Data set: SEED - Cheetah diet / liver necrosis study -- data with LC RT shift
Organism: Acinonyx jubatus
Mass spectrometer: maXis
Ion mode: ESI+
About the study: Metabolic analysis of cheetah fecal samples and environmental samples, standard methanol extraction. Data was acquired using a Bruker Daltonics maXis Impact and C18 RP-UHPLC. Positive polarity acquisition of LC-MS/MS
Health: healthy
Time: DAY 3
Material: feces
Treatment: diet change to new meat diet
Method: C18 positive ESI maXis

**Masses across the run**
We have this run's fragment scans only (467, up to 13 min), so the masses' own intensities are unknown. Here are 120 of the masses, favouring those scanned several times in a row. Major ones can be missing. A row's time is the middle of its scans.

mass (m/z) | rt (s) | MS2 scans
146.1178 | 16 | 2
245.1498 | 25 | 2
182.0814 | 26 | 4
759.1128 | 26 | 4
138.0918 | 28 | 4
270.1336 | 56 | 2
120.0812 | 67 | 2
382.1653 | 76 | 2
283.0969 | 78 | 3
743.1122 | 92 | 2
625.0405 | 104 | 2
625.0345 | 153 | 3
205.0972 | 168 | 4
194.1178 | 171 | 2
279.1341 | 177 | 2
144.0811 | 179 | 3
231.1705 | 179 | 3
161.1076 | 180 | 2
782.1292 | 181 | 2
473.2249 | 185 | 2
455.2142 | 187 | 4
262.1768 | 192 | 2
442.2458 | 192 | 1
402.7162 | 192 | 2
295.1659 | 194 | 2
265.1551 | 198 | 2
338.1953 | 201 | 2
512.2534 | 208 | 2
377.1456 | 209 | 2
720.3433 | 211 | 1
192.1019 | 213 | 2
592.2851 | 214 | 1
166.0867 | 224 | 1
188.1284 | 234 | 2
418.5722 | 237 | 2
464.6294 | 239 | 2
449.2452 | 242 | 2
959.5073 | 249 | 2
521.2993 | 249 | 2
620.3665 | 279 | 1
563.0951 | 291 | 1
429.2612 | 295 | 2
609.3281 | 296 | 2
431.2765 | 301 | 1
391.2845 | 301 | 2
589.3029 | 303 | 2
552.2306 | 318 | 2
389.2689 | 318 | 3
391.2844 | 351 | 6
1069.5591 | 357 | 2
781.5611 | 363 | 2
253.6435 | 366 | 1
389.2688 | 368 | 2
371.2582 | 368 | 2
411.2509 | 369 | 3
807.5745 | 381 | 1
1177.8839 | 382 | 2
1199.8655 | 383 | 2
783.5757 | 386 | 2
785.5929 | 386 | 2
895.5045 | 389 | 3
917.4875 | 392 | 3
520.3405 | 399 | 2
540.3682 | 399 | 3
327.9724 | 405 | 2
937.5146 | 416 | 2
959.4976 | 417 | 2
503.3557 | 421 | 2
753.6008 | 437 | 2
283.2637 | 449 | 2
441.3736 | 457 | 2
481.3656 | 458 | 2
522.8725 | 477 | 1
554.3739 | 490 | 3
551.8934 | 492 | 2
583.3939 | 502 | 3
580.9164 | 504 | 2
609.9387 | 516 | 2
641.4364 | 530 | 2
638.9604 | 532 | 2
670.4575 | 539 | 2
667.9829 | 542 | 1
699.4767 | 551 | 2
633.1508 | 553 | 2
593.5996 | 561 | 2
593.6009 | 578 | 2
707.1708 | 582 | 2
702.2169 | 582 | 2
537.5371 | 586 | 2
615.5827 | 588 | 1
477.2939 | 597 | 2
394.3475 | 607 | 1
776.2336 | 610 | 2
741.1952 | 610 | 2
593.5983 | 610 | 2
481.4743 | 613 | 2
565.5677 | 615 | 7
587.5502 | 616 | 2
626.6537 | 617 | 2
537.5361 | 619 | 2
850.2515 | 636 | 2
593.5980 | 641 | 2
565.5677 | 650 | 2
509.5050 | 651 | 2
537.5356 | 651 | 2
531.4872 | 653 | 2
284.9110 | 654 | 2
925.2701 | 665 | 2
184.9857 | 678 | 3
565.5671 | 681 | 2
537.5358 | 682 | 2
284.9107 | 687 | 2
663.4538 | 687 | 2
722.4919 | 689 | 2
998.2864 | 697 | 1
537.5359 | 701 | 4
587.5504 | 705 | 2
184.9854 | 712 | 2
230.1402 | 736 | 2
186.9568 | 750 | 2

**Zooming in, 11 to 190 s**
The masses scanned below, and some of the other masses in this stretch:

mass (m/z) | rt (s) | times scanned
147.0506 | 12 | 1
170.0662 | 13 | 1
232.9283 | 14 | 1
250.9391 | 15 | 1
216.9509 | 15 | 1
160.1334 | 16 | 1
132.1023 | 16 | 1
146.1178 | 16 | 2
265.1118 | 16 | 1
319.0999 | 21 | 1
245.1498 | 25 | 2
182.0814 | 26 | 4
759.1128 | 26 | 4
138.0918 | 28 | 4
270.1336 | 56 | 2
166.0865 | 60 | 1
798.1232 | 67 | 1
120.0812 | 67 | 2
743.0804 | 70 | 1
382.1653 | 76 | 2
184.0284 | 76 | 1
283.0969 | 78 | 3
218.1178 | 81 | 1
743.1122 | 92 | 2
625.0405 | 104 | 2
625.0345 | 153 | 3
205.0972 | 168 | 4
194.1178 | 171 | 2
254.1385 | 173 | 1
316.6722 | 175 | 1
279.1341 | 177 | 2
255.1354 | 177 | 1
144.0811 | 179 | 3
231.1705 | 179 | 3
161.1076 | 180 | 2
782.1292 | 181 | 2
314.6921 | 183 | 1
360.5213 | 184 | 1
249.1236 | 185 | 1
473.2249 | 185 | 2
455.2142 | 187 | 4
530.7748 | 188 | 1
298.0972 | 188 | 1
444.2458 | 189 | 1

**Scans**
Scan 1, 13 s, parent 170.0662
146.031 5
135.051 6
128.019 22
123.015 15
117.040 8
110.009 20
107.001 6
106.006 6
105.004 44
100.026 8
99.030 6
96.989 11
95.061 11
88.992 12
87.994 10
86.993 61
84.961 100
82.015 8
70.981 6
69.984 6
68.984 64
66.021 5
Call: Mass differences fit C3H6 to 128.019.

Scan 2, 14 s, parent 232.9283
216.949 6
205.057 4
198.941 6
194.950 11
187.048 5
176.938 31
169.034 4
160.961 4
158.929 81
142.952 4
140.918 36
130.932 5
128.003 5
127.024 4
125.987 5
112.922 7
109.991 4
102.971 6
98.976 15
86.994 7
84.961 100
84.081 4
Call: Likely inorganic or metal-containing ion.

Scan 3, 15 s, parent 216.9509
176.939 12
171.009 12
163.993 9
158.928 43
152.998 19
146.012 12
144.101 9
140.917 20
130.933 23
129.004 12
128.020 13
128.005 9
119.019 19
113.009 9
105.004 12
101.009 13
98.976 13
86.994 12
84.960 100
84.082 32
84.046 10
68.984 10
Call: Likely inorganic or metal-containing ion. A better scan would help confirm this.

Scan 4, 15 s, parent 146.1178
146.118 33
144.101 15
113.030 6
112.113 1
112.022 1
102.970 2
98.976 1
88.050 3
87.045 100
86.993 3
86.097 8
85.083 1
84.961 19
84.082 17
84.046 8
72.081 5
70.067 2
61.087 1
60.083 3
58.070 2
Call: Composition C7H16NO2+; not identified further. A better scan would help confirm this.
Assigned peaks:
- m/z 72.081 C4H10N+ loss of C3H6O2
- m/z 84.082 C5H10N+ loss of C2H6O2
- m/z 86.097 C5H12N+ loss of C2H4O2
- m/z 87.045 C4H7O2+ loss of C3H9N
- m/z 146.118 precursor

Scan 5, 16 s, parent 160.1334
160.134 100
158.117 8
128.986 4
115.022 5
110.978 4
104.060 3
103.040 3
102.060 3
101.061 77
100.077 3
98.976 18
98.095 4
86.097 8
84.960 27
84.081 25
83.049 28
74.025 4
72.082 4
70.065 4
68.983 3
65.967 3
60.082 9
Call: Composition C8H18NO2+; not identified further. A better scan would help confirm this.
Assigned peaks:
- m/z 60.082 C3H10N+ loss of C5H8O2
- m/z 70.065 C4H8N+ loss of C4H10O2
- m/z 83.049 C5H7O+
- m/z 84.081 C5H10N+ loss of C3H8O2
- m/z 86.097 C5H12N+ loss of C3H6O2
- m/z 101.061 C5H9O2+ loss of C3H9N
- m/z 160.134 precursor

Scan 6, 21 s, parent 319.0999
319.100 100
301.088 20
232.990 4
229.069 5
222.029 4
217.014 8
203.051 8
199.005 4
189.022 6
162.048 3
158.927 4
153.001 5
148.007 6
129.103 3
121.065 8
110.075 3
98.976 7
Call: Fragments with one fitting formula: 121.065 C8H9O+.

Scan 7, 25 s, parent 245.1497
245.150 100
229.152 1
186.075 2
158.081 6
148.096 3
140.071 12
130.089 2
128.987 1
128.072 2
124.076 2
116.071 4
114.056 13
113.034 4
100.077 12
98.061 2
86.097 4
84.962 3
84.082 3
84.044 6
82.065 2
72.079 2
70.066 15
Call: Composition C11H21N2O4+; not identified further. A better scan would help confirm this.
Assigned peaks:
- m/z 82.065 C5H8N+ loss of C6H13NO4
- m/z 86.097 C5H12N+ loss of C6H9NO4
- m/z 98.061 C5H8NO+ loss of C6H13NO3
- m/z 100.077 C5H10NO+ loss of C6H11NO3
- m/z 113.034 C4H5N2O2+ loss of C7H16O2
- m/z 116.071 C5H10NO2+ loss of C6H11NO2
- m/z 124.076 C7H10NO+ loss of C4H11NO3
- m/z 140.071 C7H10NO2+ loss of C4H11NO2
- m/z 148.096 C6H14NO3+ loss of C5H7NO
- m/z 158.081 C7H12NO3+ loss of C4H9NO
- m/z 245.150 precursor

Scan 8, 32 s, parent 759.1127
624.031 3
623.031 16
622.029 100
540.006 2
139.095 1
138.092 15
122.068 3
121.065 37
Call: Fragments with one fitting formula: 138.092 C8H12NO+, 121.065 C8H9O+.

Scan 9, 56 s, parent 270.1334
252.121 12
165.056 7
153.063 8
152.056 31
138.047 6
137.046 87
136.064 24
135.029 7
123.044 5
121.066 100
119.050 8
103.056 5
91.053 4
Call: Ion C13H20NO5+, likely [M+H]+ of C13H19NO5; structure open. Class: Phenols. A better scan would help confirm this.
Assigned peaks:
- m/z 119.050 C8H7O+ loss of C5H13NO4
- m/z 121.066 C8H9O+ loss of C5H11NO4
- m/z 123.044 C7H7O2+ loss of C6H13NO3
- m/z 135.029 C4H7O5+ loss of C9H13N
- m/z 137.046 C4H9O5+ loss of C9H11N
- m/z 152.056 C4H10NO5+ loss of C9H10
- m/z 165.056 C9H9O3+ loss of C4H11NO2

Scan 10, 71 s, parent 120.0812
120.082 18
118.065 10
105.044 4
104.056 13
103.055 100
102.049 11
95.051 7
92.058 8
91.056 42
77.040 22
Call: Composition C8H10N+; not identified further. A better scan would help confirm this.
Assigned peaks:
- m/z 77.040 C6H5+ loss of C2H5N
- m/z 103.055 C8H7+ loss of NH3
- m/z 120.082 precursor

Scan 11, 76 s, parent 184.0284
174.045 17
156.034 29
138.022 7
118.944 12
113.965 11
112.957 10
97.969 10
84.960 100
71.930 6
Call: Likely inorganic or metal-containing ion.

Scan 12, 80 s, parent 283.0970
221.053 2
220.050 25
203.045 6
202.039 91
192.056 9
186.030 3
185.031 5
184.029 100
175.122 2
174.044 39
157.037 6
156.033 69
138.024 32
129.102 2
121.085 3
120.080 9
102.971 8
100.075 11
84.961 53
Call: Likely calcium adduct ion: CaC11H19N2O4+.

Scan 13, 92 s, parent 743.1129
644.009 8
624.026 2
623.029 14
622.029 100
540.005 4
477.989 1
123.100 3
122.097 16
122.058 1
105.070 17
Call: Fragments with one fitting formula: 122.097 C8H12N+, 105.070 C8H9+.

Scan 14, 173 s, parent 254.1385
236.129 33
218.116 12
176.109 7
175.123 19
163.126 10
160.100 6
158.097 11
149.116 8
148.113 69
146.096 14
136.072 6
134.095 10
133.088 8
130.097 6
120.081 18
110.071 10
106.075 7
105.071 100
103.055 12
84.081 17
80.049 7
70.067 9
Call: Ion C13H20NO4+, likely [M+H]+ of C13H19NO4; structure open. A better scan would help confirm this.
Assigned peaks:
- m/z 80.049 C5H6N+ loss of C8H14O4
- m/z 84.081 C5H10N+ loss of C8H10O4
- m/z 103.055 C8H7+ loss of C5H13NO4
- m/z 120.081 C8H10N+ loss of C5H10O4
- m/z 146.096 C10H12N+ loss of C3H8O4
- m/z 148.113 C10H14N+ loss of C3H6O4
- m/z 158.097 C11H12N+
- m/z 236.129 C13H18NO3+ loss of H2O

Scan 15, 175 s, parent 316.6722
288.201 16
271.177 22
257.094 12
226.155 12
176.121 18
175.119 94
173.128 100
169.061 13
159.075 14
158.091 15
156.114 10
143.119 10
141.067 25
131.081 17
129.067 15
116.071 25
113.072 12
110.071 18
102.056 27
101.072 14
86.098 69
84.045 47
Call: Fragments with one fitting formula: 116.071 C5H10NO2+, 102.056 C4H8NO2+.

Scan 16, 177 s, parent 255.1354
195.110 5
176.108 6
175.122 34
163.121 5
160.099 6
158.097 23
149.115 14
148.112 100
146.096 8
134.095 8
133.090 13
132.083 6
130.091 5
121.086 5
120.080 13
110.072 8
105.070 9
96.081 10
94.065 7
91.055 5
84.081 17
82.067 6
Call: Ion C12H19N2O4+, likely [M+H]+ of C12H18N2O4; structure open.
Assigned peaks:
- m/z 84.081 C5H10N+ loss of C7H9NO4
- m/z 91.055 C7H7+ loss of C5H12N2O4
- m/z 94.065 C6H8N+ loss of C6H11NO4
- m/z 96.081 C6H10N+ loss of C6H9NO4
- m/z 105.070 C8H9+ loss of C4H10N2O4
- m/z 120.080 C8H10N+ loss of C4H9NO4
- m/z 146.096 C10H12N+ loss of C2H7NO4
- m/z 148.112 C10H14N+ loss of C2H5NO4
- m/z 158.097 C11H12N+
- m/z 176.108 C11H14NO+ loss of CH5NO3

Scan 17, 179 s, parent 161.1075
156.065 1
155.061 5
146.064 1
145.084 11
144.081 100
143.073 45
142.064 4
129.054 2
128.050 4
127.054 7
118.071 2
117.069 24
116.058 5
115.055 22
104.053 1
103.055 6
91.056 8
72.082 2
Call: [M+H]+ of C10H12N2, probably Tryptamine, NCCc1c[nH]c2ccccc12. Class: Indoles and derivatives.
Assigned peaks:
- m/z 103.055 C8H7+ loss of C2H6N2
- m/z 115.055 C9H7+ loss of CH6N2
- m/z 143.073 C10H9N+•
- m/z 144.081 C10H10N+ loss of NH3
Possible structures for C10H12N2 [M+H]+ (probability):
- Tryptamine, NCCc1c[nH]c2ccccc12: 0.83
- none of these: 0.17

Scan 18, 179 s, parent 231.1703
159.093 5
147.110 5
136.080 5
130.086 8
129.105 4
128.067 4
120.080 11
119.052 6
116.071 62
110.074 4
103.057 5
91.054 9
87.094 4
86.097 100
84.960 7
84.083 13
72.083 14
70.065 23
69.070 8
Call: Ion C11H23N2O3+, likely [M+H]+ of C11H22N2O3; structure open. Class: Carboxylic acids and derivatives. A better scan would help confirm this.
Assigned peaks:
- m/z 69.070 C5H9+ loss of C6H14N2O3
- m/z 70.065 C4H8N+ loss of C7H15NO3
- m/z 86.097 C5H12N+ loss of C6H11NO3
- m/z 91.054 C7H7+
- m/z 116.071 C5H10NO2+ loss of C6H13NO
- m/z 120.080 C8H10N+
- m/z 130.086 C6H12NO2+ loss of C5H11NO

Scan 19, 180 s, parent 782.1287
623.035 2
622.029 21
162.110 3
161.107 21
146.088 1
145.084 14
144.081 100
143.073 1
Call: Fragments with one fitting formula: 161.107 C10H13N2+, 144.081 C10H10N+.

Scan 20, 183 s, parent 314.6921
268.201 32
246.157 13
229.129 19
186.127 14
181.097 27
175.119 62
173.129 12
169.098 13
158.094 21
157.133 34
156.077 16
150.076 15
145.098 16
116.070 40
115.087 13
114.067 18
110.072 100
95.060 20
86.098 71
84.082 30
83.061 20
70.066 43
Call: Fragments with one fitting formula: 114.067 C4H8N3O+, 110.072 C5H8N3+, 95.060 C5H7N2+, 83.061 C4H7N2+, 70.066 C4H8N+.

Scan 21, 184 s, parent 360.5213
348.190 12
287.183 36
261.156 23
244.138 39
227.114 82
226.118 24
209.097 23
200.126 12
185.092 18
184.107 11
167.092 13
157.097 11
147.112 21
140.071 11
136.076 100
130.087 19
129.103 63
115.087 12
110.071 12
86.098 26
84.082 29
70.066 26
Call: Fragments with one fitting formula: 157.097 C7H13N2O2+, 140.071 C7H10NO2+, 136.076 C8H10NO+, 130.087 C6H12NO2+, 129.103 C6H13N2O+, 115.087 C5H11N2O+.

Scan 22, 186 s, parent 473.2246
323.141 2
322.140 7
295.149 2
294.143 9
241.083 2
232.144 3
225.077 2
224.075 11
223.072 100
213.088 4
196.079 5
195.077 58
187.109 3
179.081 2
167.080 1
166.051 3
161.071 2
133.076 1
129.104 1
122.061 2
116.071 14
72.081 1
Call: Ion formula probably C20H33N4O9+. This ion alone may not settle the call.
Assigned peaks:
- m/z 116.071 C5H10NO2+
- m/z 195.077 C9H11N2O3+
- m/z 213.088 C9H13N2O4+
- m/z 223.072 C10H11N2O4+
- m/z 322.140 C15H20N3O5+ loss of C5H13NO4

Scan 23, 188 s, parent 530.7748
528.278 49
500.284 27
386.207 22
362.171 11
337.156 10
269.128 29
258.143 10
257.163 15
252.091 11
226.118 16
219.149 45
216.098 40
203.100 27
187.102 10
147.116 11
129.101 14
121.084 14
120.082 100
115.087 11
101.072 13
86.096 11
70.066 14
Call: Fragments with one fitting formula: 115.087 C5H11N2O+, 70.066 C4H8N+.

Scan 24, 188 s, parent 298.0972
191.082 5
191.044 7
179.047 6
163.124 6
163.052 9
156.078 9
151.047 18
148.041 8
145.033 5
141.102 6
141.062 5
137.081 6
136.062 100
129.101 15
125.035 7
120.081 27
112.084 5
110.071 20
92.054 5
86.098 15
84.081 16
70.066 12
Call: [M+H]+ of C11H15N5O3S; best candidate, uncertain: 5'-methylthioadenosine, CSCC1OC(n2cnc3c(N)ncnc32)C(O)C1O.
Assigned peaks:
- m/z 84.081 C5H10N+
- m/z 86.098 C5H12N+
- m/z 92.054 C3H10NS+
- m/z 110.071 C5H8N3+ loss of C6H8N2O3S
- m/z 120.081 C8H10N+ loss of C3H6N4O3S
- m/z 125.035 C5H5N2O2+ loss of C6H11N3OS
- m/z 136.062 C5H6N5+ loss of C6H10O3S
- m/z 141.102 C7H13N2O+ loss of C4H3N3O2S
- m/z 145.033 C6H9O2S+ loss of C5H7N5O
- m/z 156.078 C6H10N3O2+ loss of C5H6N2OS
- m/z 163.052 C8H7N2O2+ loss of C3H9N3OS
- m/z 191.082 C10H11N2O2+ loss of CH5N3OS
Possible structures for C11H15N5O3S [M+H]+ (probability):
- 5'-methylthioadenosine, CSCC1OC(n2cnc3c(N)ncnc32)C(O)C1O: 0.58
- none of these: 0.42

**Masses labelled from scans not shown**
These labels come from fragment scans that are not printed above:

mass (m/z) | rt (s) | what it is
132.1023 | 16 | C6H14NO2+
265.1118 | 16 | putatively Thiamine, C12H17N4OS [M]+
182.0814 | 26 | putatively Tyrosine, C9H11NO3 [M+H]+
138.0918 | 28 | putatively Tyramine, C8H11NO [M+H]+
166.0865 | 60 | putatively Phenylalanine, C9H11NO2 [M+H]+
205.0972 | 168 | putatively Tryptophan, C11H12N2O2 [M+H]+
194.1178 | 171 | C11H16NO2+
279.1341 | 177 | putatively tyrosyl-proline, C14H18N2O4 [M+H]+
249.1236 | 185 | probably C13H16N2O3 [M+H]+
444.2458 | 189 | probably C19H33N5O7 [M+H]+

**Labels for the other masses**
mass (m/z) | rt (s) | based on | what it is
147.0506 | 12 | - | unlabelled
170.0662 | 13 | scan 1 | unlabelled
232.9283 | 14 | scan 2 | probably an inorganic or metal-containing ion
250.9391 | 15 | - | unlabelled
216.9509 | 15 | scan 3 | probably an inorganic or metal-containing ion
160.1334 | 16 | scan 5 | probably C8H18NO2+
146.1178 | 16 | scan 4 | probably C7H16NO2+
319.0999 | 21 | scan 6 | unlabelled
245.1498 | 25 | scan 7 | probably C11H21N2O4+
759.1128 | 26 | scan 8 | unlabelled
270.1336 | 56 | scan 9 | probably C13H19NO5 [M+H]+
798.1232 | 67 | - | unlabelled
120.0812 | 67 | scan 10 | probably C8H10N+
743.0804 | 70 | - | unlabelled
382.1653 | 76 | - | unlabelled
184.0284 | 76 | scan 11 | probably an inorganic or metal-containing ion
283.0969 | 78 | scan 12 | probably a calcium adduct ion
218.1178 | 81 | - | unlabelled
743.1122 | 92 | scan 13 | unlabelled
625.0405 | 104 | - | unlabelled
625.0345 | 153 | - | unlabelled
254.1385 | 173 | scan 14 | probably C13H19NO4 [M+H]+
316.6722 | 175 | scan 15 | unlabelled
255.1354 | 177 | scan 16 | probably C12H18N2O4 [M+H]+
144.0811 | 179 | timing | probably [M+H-NH3]+ of the molecule that gives 161.1076 (likely Tryptamine)
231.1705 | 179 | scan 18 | probably C11H22N2O3 [M+H]+
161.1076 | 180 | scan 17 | likely Tryptamine, C10H12N2 [M+H]+
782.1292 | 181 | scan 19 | unlabelled
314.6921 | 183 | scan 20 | unlabelled
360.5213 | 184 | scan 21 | unlabelled
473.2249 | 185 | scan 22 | tentatively C20H33N4O9+
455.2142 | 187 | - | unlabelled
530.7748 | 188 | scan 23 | unlabelled
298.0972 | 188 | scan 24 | tentatively 5'-methylthioadenosine, C11H15N5O3S [M+H]+

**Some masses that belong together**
- At 180 s, 2 masses probably come from one molecule, likely Tryptamine (C10H12N2): 161.1076 [M+H]+ and 144.0811 [M+H-NH3]+.